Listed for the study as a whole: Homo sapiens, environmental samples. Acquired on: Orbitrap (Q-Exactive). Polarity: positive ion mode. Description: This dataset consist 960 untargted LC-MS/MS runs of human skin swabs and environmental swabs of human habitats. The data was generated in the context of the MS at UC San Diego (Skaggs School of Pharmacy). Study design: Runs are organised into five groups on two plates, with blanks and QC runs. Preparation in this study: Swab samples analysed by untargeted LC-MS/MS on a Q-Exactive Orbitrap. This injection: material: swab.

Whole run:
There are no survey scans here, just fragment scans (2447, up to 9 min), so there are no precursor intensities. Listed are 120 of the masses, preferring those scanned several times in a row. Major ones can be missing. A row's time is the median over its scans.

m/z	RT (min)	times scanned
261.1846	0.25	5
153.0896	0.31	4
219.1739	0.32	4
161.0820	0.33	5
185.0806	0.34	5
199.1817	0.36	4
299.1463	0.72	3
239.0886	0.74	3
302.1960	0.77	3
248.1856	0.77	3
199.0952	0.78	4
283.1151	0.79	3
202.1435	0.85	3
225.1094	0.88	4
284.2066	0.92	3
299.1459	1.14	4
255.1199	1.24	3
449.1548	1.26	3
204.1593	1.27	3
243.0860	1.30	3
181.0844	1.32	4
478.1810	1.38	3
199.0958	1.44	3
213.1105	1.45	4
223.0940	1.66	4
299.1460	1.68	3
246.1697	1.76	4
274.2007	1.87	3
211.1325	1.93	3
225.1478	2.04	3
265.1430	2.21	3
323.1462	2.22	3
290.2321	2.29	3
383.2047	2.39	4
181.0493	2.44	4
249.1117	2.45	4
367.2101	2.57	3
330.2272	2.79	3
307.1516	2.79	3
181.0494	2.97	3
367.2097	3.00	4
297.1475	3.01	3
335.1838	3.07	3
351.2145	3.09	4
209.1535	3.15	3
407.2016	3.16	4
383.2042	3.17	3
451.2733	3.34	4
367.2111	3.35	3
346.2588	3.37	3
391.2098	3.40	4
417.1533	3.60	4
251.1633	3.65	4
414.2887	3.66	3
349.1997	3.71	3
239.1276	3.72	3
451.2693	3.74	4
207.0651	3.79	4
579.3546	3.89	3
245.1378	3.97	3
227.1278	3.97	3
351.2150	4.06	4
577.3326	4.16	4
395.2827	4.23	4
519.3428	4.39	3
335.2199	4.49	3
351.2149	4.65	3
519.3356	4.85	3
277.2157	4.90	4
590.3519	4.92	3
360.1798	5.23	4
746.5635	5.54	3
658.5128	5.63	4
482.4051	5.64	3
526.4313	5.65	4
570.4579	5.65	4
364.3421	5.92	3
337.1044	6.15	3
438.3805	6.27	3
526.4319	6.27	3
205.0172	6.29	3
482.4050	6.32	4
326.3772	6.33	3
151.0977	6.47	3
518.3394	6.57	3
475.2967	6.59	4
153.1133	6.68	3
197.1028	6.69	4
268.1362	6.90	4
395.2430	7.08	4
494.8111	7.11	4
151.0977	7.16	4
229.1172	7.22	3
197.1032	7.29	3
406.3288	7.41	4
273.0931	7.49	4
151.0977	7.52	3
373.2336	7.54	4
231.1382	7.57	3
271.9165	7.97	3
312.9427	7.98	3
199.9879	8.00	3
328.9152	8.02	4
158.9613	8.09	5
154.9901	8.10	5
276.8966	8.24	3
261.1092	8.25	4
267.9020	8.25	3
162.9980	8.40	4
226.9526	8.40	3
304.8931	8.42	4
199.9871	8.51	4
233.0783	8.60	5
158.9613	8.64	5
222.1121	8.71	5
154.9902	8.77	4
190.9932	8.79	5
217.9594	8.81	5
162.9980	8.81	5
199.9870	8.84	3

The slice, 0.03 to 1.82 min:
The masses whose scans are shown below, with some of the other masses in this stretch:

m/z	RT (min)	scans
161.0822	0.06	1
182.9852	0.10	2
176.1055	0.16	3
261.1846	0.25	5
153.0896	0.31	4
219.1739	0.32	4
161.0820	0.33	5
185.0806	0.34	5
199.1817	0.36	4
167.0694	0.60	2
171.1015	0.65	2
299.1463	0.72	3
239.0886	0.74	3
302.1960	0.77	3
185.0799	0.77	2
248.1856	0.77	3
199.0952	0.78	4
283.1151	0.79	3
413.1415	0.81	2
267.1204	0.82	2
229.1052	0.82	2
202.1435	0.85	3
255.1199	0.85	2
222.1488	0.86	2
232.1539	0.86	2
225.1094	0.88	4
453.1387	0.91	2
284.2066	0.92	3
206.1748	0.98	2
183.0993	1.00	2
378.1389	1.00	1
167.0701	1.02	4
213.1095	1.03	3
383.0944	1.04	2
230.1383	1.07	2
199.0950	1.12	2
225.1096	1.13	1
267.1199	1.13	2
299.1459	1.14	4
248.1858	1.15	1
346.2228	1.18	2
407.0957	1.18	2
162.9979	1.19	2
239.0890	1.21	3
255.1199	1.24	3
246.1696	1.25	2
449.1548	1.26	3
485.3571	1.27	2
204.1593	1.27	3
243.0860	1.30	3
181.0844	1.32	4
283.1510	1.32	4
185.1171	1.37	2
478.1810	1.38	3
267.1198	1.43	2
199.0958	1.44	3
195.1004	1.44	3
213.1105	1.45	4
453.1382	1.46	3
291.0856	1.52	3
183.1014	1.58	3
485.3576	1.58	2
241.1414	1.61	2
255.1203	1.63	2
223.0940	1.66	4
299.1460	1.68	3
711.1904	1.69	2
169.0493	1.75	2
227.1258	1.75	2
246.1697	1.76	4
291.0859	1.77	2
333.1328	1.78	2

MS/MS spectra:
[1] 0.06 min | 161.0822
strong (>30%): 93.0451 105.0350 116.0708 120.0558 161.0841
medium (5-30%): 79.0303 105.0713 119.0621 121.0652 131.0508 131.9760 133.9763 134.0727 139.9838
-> Mass differences fit HCN to 134.0727. By mass alone: 121.0652 C8H9O+, 120.0558 C6H6N3+, 93.0451 C5H5N2+. No formula scored well. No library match.

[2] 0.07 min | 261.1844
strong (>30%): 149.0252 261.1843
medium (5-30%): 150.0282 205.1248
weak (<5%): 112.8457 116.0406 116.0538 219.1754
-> Ion formula probably C17H25O2+. This spectrum alone may not be enough to confirm it.

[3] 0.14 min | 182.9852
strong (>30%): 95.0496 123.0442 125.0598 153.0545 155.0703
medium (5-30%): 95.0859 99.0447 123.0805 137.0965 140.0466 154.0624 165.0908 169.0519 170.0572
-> Probably not a sample metabolite as such: iron adduct ion, FeC5H7N2O2+. This scan alone may not settle the call. Confidence 0.74.

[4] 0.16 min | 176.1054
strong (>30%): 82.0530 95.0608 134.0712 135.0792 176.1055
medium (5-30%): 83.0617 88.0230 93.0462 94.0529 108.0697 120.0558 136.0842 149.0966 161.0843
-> By mass alone: 134.0712 C7H8N3+, 120.0558 C6H6N3+. No formula scored well. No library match.

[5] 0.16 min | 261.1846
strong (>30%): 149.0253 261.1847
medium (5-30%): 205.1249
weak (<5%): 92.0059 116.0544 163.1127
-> Ion formula probably C17H25O2+. This scan alone may not settle the call.

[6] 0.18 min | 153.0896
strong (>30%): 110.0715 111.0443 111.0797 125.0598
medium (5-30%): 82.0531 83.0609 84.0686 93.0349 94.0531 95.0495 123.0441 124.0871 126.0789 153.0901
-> Mass differences fit C2H4 to 125.0598, C2H2O to 111.0797. By mass alone: 125.0598 C7H9O2+, 124.0871 C6H10N3+, 123.0441 C7H7O2+, 111.0443 C6H7O2+, 110.0715 C5H8N3+, 95.0495 C6H7O+, 83.0609 C4H7N2+. Commonly read as 110.0715 (histidine immonium), though other structures fit. No formula scored well. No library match.

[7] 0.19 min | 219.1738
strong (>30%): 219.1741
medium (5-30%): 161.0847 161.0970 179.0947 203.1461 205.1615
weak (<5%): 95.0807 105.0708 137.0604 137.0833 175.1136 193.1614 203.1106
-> Ion formula C15H23O+; adduct and structure open. This scan alone may not settle the call.

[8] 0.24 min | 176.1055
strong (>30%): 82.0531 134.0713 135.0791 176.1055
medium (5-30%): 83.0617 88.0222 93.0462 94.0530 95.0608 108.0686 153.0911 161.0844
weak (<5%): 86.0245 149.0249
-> By mass alone: 134.0713 C7H8N3+. No formula scored well. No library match.

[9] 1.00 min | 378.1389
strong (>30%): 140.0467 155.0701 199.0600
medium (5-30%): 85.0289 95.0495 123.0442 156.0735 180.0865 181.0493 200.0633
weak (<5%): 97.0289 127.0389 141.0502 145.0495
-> [M+NH4]+ of C15H20O10: Glucosyringic acid, COc1cc(C(=O)O)cc(OC)c1OC1OC(CO)C(O)C(O)C1O, or an isomer much like it. Confidence 0.94. Class: Tannins.
Assigned peaks: 85.0289 = C4H5O2+; 95.0495 = C6H7O+; 123.0442 = C7H7O2+; 140.0467 = C7H8O3+•; 155.0701 = C8H11O3+; 180.0865 = C6H14NO5+; 181.0493 = C9H9O4+; 199.0600 = C9H11O5+
Candidates for C15H20O10 [M+NH4]+, with the chance of each: Glucosyringic acid, COc1cc(C(=O)O)cc(OC)c1OC1OC(CO)C(O)C(O)C1O: 40%; Benzoic acid + 1O, 2MeO, O-Hex, COc1cc(C(=O)OC2OC(CO)C(O)C(O)C2O)cc(OC)c1O: 12%; something else: 48%

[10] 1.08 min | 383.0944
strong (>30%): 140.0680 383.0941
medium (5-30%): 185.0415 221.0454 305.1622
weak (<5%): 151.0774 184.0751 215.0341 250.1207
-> Elutes with scan 9, and the two masses fit one molecule, C15H20O10, as [M+NH4]+ there and [M+Na]+ here. So this ion is probably C15H20NaO10+.

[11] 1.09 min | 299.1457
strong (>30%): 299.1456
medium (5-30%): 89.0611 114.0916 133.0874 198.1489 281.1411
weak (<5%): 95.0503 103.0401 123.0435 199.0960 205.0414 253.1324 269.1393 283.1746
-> Ion formula probably C13H24NaO6+. This scan alone may not settle the call.

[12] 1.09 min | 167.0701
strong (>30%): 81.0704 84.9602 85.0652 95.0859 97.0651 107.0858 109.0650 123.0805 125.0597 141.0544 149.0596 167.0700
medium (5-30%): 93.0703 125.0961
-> Likely formula C9H10O3 ([M+H]+, ion C9H11O3+). Confidence 0.79.
Assigned peaks: 81.0704 = C6H9+ (C3H2O3 lost); 85.0652 = C5H9O+ (C4H2O2 lost); 93.0703 = C7H9+ (C2H2O3 lost); 95.0859 = C7H11+ (C2O3 lost); 97.0651 = C6H9O+ (C3H2O2 lost); 109.0650 = C7H9O+ (C2H2O2 lost); 125.0597 = C7H9O2+ (C2H2O lost); 141.0544 = C7H9O3+ (C2H2 lost); 149.0596 = C9H9O2+ (H2O lost); 167.0700 = C9H11O3+ (precursor)

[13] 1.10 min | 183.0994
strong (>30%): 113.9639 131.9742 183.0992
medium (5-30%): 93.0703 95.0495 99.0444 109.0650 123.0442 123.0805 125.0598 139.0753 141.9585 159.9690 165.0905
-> By mass alone: 125.0598 C7H9O2+, 123.0442 C7H7O2+, 109.0650 C7H9O+. No formula scored well. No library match.

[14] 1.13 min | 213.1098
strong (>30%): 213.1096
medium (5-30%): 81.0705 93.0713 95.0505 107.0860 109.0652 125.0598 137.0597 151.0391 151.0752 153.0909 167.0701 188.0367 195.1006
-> Ion formula probably C9H18NaO4+. This spectrum alone may not be enough to confirm it.

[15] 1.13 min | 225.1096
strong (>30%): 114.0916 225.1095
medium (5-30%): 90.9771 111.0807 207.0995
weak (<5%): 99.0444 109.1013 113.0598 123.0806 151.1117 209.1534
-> Ion formula probably C10H18NaO4+. Much of the strong signal is not assigned to this ion.

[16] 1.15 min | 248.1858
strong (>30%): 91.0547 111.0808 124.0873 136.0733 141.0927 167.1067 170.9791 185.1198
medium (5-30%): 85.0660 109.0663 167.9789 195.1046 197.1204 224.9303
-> Likely formula C12H22O4 ([M+NH4]+, ion C12H26NO4+). This scan alone may not settle the call. Confidence 0.78.
Assigned peaks: 91.0547 = C7H7+; 111.0808 = C7H11O+; 167.1067 = C10H15O2+

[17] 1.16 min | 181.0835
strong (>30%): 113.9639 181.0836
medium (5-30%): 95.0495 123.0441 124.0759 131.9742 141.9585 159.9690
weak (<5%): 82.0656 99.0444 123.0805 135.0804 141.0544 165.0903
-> Ion formula probably C8H14NaO3+. This ion alone may not settle the call.

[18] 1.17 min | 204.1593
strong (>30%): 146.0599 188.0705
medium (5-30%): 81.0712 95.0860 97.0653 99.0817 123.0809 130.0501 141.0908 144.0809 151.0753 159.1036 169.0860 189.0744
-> Ion formula probably C10H22NO3+. Much of the strong signal is not assigned to this ion.

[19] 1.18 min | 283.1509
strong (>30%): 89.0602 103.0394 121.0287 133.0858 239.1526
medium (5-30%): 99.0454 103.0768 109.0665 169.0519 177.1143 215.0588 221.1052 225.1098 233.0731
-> By mass alone: 133.0858 C6H13O3+, 103.0394 C4H7O3+, 89.0602 C4H9O2+. Commonly read as 133.0858 (polyethylene glycol unit), 89.0602 (polyethylene glycol unit), though other structures fit. No formula scored well. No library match.

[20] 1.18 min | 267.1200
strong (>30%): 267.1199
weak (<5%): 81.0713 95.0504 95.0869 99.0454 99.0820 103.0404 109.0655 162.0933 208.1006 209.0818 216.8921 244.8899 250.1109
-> Ion formula probably C12H20NaO5+. This scan alone may not settle the call.

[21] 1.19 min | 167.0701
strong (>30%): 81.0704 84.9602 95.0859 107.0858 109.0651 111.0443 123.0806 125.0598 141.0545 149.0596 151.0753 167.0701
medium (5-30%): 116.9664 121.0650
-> Likely formula C9H10O3 ([M+H]+, ion C9H11O3+). Confidence 0.82.
Assigned peaks: 81.0704 = C6H9+ (C3H2O3 lost); 95.0859 = C7H11+ (C2O3 lost); 109.0651 = C7H9O+ (C2H2O2 lost); 111.0443 = C6H7O2+ (C3H4O lost); 121.0650 = C8H9O+ (CH2O2 lost); 125.0598 = C7H9O2+ (C2H2O lost); 141.0545 = C7H9O3+ (C2H2 lost); 149.0596 = C9H9O2+ (H2O lost); 167.0701 = C9H11O3+ (precursor)
Candidates for C9H10O3 [M+H]+, with the chance of each: 3-phenyllactic acid, O=C(O)C(O)Cc1ccccc1: 6%; 3-[5-(hydroxymethyl)furan-2-yl]-2-methylprop-2-enal, CC(C=O)=Cc1ccc(CO)o1: 4%; something else: 90%

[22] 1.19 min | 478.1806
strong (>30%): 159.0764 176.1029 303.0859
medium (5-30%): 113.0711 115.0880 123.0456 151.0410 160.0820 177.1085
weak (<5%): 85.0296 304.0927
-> By mass alone: 159.0764 C6H11N2O3+, 113.0711 C5H9N2O+. No formula scored well. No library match.

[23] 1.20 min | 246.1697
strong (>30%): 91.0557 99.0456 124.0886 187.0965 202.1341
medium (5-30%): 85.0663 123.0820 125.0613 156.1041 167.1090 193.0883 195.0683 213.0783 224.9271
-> Ion formula probably C12H24NO4+.

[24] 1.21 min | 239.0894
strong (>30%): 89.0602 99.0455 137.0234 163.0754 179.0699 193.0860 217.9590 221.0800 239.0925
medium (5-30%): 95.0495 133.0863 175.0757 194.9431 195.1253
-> Ion formula probably C12H15O5+.

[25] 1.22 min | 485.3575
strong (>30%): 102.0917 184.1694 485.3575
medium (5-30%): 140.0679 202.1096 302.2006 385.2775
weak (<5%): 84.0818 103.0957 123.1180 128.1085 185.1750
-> [M+H]+ of C26H48N2O6; a weak lead is CC1(C)CC(OC(=O)CCC(=O)OC2CC(C)(C)N(CCO)C(C)(C)C2)CC(C)(C)N1CCO or something close to it. This scan alone may not settle the call. Confidence 0.51.
Assigned peaks: 102.0917 = C5H12NO+; 184.1694 = C11H22NO+; 202.1096 = C12H14N2O+•; 485.3575 = C26H49N2O6+ (precursor)
Candidates for C26H48N2O6 [M+H]+, with the chance of each: CC1(C)CC(OC(=O)CCC(=O)OC2CC(C)(C)N(CCO)C(C)(C)C2)CC(C)(C)N1CCO: 36%; CCON1C(C)(C)CC(OC(=O)CCC(=O)OC2CC(C)(C)N(OCC)C(C)(C)C2)CC1(C)C: 3%; CC1(C)CC(O)CC(C)(C)N1CCOC(=O)CCC(=O)OC1CC(C)(C)N(CCO)C(C)(C)C1 (in silico): 3%; CC(O)N1C(C)(C)CC(OC(=O)CCC(=O)OC2CC(C)(C)N(C(C)O)C(C)(C)C2)CC1(C)C: 3%; something else: 55%

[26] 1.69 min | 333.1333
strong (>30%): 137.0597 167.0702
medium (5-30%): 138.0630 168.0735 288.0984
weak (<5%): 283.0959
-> Level 3: related to the [M+H]+ ion of Epiafzelechin Trimethyl Ether, COc1ccc(C2Oc3cc(OC)cc(OC)c3CC2O)cc1, with +O (+15.9949 Da). So [M+H]+ of C18H20O6. Most simply an extra oxygen (hydroxylated or oxidized form), position undetermined. Treat the relationship as a lead only.
Assigned peaks: 137.0597 = C8H9O2+; 167.0702 = C9H11O3+

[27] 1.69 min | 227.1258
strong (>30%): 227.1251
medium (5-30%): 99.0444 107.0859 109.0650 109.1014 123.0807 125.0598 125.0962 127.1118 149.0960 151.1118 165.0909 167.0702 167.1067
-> Ion formula C10H20NaO4+; adduct and structure open. Possibly formed in the source. Confidence 0.96.
Assigned peaks: 99.0444 = C5H7O2+; 107.0859 = C8H11+; 109.0650 = C7H9O+; 109.1014 = C8H13+; 125.0598 = C7H9O2+; 127.1118 = C8H15O+; 149.0960 = C10H13O+; 151.1118 = C10H15O+; 167.1067 = C10H15O2+; 227.1251 = C10H20NaO4+ (precursor)

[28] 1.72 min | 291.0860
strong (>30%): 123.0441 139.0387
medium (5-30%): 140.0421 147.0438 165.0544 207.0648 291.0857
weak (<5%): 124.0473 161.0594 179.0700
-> [M+H]+ of epicatechin (C15H14O6); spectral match. Oc1cc(O)c2c(c1)OC(c1ccc(O)c(O)c1)C(O)C2 Alternative with the same formula: 3`,4,4`,5,7-Pentahydroxyflavan (Oc1cc(O)c2c(c1)OC(c1ccc(O)c(O)c1)CC2O). Belongs to Flavonoids.
Assigned peaks: 123.0441 = C7H7O2+; 139.0387 = C7H7O3+; 147.0438 = C9H7O2+; 161.0594 = C10H9O2+; 165.0544 = C9H9O3+; 179.0700 = C10H11O3+; 207.0648 = C11H11O4+ (C4H4O2 lost); 291.0857 = C15H15O6+ (precursor)

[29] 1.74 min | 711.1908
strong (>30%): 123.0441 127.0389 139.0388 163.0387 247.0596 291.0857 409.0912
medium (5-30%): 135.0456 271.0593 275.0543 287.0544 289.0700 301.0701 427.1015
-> Likely formula C35H34O16 ([M+H]+, ion C35H35O16+). Confidence 0.98. Class: Flavonoids.
Assigned peaks: 123.0441 = C7H7O2+; 127.0389 = C6H7O3+; 139.0388 = C7H7O3+; 163.0387 = C9H7O3+; 247.0596 = C13H11O5+; 271.0593 = C15H11O5+; 275.0543 = C14H11O6+; 287.0544 = C15H11O6+; 289.0700 = C15H13O6+; 291.0857 = C15H15O6+; 301.0701 = C16H13O6+; 409.0912 = C22H17O8+; 427.1015 = C22H19O9+
Candidates for C35H34O16 [M+H]+, with the chance of each: Oc1cc(O)c2c(c1)OC(c1ccc(O)c(O)c1)C(OC1OCC(O)C(O)C1O)C2c1c(O)cc(O)c2c1OC(c1ccc(O)c(O)c1)C(O)C2 (in silico): 16%; Oc1cc(O)c2c(c1)OC(c1ccc(O)c(O)c1)C(O)C2c1c(OC2OCC(O)C(O)C2O)cc(O)c2c1OC(c1ccc(O)c(O)c1)C(O)C2: 6%; something else: 78%

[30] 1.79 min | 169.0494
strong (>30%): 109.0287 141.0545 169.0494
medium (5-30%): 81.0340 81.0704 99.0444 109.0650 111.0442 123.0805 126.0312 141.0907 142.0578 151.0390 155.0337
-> Ion formula C8H9O4+; adduct and structure open. Confidence 1.00.
Assigned peaks: 81.0340 = C5H5O+ (C3H4O3 lost); 81.0704 = C6H9+ (C2O4 lost); 99.0444 = C5H7O2+ (C3H2O2 lost); 109.0287 = C6H5O2+ (C2H4O2 lost); 111.0442 = C6H7O2+ (C2H2O2 lost); 126.0312 = C6H6O3+•; 141.0545 = C7H9O3+ (CO lost); 151.0390 = C8H7O3+ (H2O lost); 155.0337 = C7H7O4+ (CH2 lost); 169.0494 = C8H9O4+ (precursor)

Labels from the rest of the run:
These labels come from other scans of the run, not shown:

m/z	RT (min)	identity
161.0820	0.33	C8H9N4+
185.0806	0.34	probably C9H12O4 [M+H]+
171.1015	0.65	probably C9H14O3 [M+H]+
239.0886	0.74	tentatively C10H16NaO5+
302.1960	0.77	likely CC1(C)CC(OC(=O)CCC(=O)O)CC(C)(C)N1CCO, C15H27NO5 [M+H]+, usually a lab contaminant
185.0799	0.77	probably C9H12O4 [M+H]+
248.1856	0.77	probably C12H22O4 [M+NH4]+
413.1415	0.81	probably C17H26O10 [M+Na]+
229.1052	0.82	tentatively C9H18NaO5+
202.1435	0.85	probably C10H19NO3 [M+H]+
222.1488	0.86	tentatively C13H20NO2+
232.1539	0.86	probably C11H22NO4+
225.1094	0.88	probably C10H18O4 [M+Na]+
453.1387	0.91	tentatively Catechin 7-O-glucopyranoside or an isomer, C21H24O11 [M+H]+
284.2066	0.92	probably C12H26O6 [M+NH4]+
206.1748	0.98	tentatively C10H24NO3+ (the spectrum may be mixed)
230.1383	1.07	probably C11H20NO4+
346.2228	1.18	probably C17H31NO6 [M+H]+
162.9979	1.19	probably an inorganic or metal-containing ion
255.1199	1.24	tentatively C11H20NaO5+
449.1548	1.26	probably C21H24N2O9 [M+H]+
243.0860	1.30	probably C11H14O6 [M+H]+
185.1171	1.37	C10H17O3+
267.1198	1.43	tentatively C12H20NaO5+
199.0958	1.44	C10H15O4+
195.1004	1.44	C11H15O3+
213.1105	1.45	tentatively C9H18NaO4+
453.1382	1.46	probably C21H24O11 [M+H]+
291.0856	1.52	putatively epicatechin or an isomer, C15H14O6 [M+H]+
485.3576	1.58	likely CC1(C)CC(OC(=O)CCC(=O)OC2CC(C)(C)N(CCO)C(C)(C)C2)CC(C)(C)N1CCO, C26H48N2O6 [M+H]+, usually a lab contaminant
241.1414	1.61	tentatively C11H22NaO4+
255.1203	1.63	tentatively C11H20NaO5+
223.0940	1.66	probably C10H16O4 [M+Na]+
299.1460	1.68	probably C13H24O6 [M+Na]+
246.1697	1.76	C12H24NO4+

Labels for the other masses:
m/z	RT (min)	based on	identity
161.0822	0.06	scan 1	unknown
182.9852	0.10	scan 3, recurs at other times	probably an iron adduct ion (perhaps background, or a peak's tail)
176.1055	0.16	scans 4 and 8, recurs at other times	unknown (perhaps background, or a peak's tail)
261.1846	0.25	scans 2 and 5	tentatively C17H25O2+
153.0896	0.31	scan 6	unknown
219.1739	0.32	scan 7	probably C15H23O+
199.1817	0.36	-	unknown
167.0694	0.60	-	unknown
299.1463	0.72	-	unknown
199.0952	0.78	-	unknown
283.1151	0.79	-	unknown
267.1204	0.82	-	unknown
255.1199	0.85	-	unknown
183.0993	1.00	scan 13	unknown
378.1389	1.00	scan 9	Glucosyringic acid or an isomer, C15H20O10 [M+NH4]+
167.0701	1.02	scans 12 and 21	probably C9H10O3 [M+H]+
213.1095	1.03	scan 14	tentatively C9H18NaO4+
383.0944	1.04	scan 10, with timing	probably [M+Na]+ of the molecule that gives 378.1389 (Glucosyringic acid or an isomer)
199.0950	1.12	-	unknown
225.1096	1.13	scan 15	tentatively C10H18NaO4+ (the spectrum may be mixed)
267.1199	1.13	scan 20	tentatively C12H20NaO5+
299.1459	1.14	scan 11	tentatively C13H24NaO6+
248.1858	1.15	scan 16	probably C12H22O4 [M+NH4]+
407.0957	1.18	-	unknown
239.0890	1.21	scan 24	tentatively C12H15O5+
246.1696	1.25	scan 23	tentatively C12H24NO4+
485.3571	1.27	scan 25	tentatively CC1(C)CC(OC(=O)CCC(=O)OC2CC(C)(C)N(CCO)C(C)(C)C2)CC(C)(C)N1CCO or an isomer, C26H48N2O6 [M+H]+, usually a lab contaminant
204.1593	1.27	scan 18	tentatively C10H22NO3+ (the spectrum may be mixed)
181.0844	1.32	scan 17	tentatively C8H14NaO3+
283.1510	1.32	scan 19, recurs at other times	unknown (perhaps background, or a peak's tail)
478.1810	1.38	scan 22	unknown
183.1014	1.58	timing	probably [M+H-H2O]+ of the molecule that gives 223.0940 (C10H16O4)
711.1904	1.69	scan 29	probably C35H34O16 [M+H]+
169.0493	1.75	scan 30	C8H9O4+
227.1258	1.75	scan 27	probably C10H20NaO4+
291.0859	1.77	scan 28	putatively epicatechin or an isomer, C15H14O6 [M+H]+
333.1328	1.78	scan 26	probably C18H20O6 [M+H]+

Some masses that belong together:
- At 1.00 min, 2 masses probably come from one molecule, Glucosyringic acid or an isomer (C15H20O10): 378.1389 [M+NH4]+ and 383.0944 [M+Na]+.
- At 1.66 min, 2 masses probably come from one molecule, C10H16O4: 223.0940 [M+Na]+ and 183.1014 [M+H-H2O]+.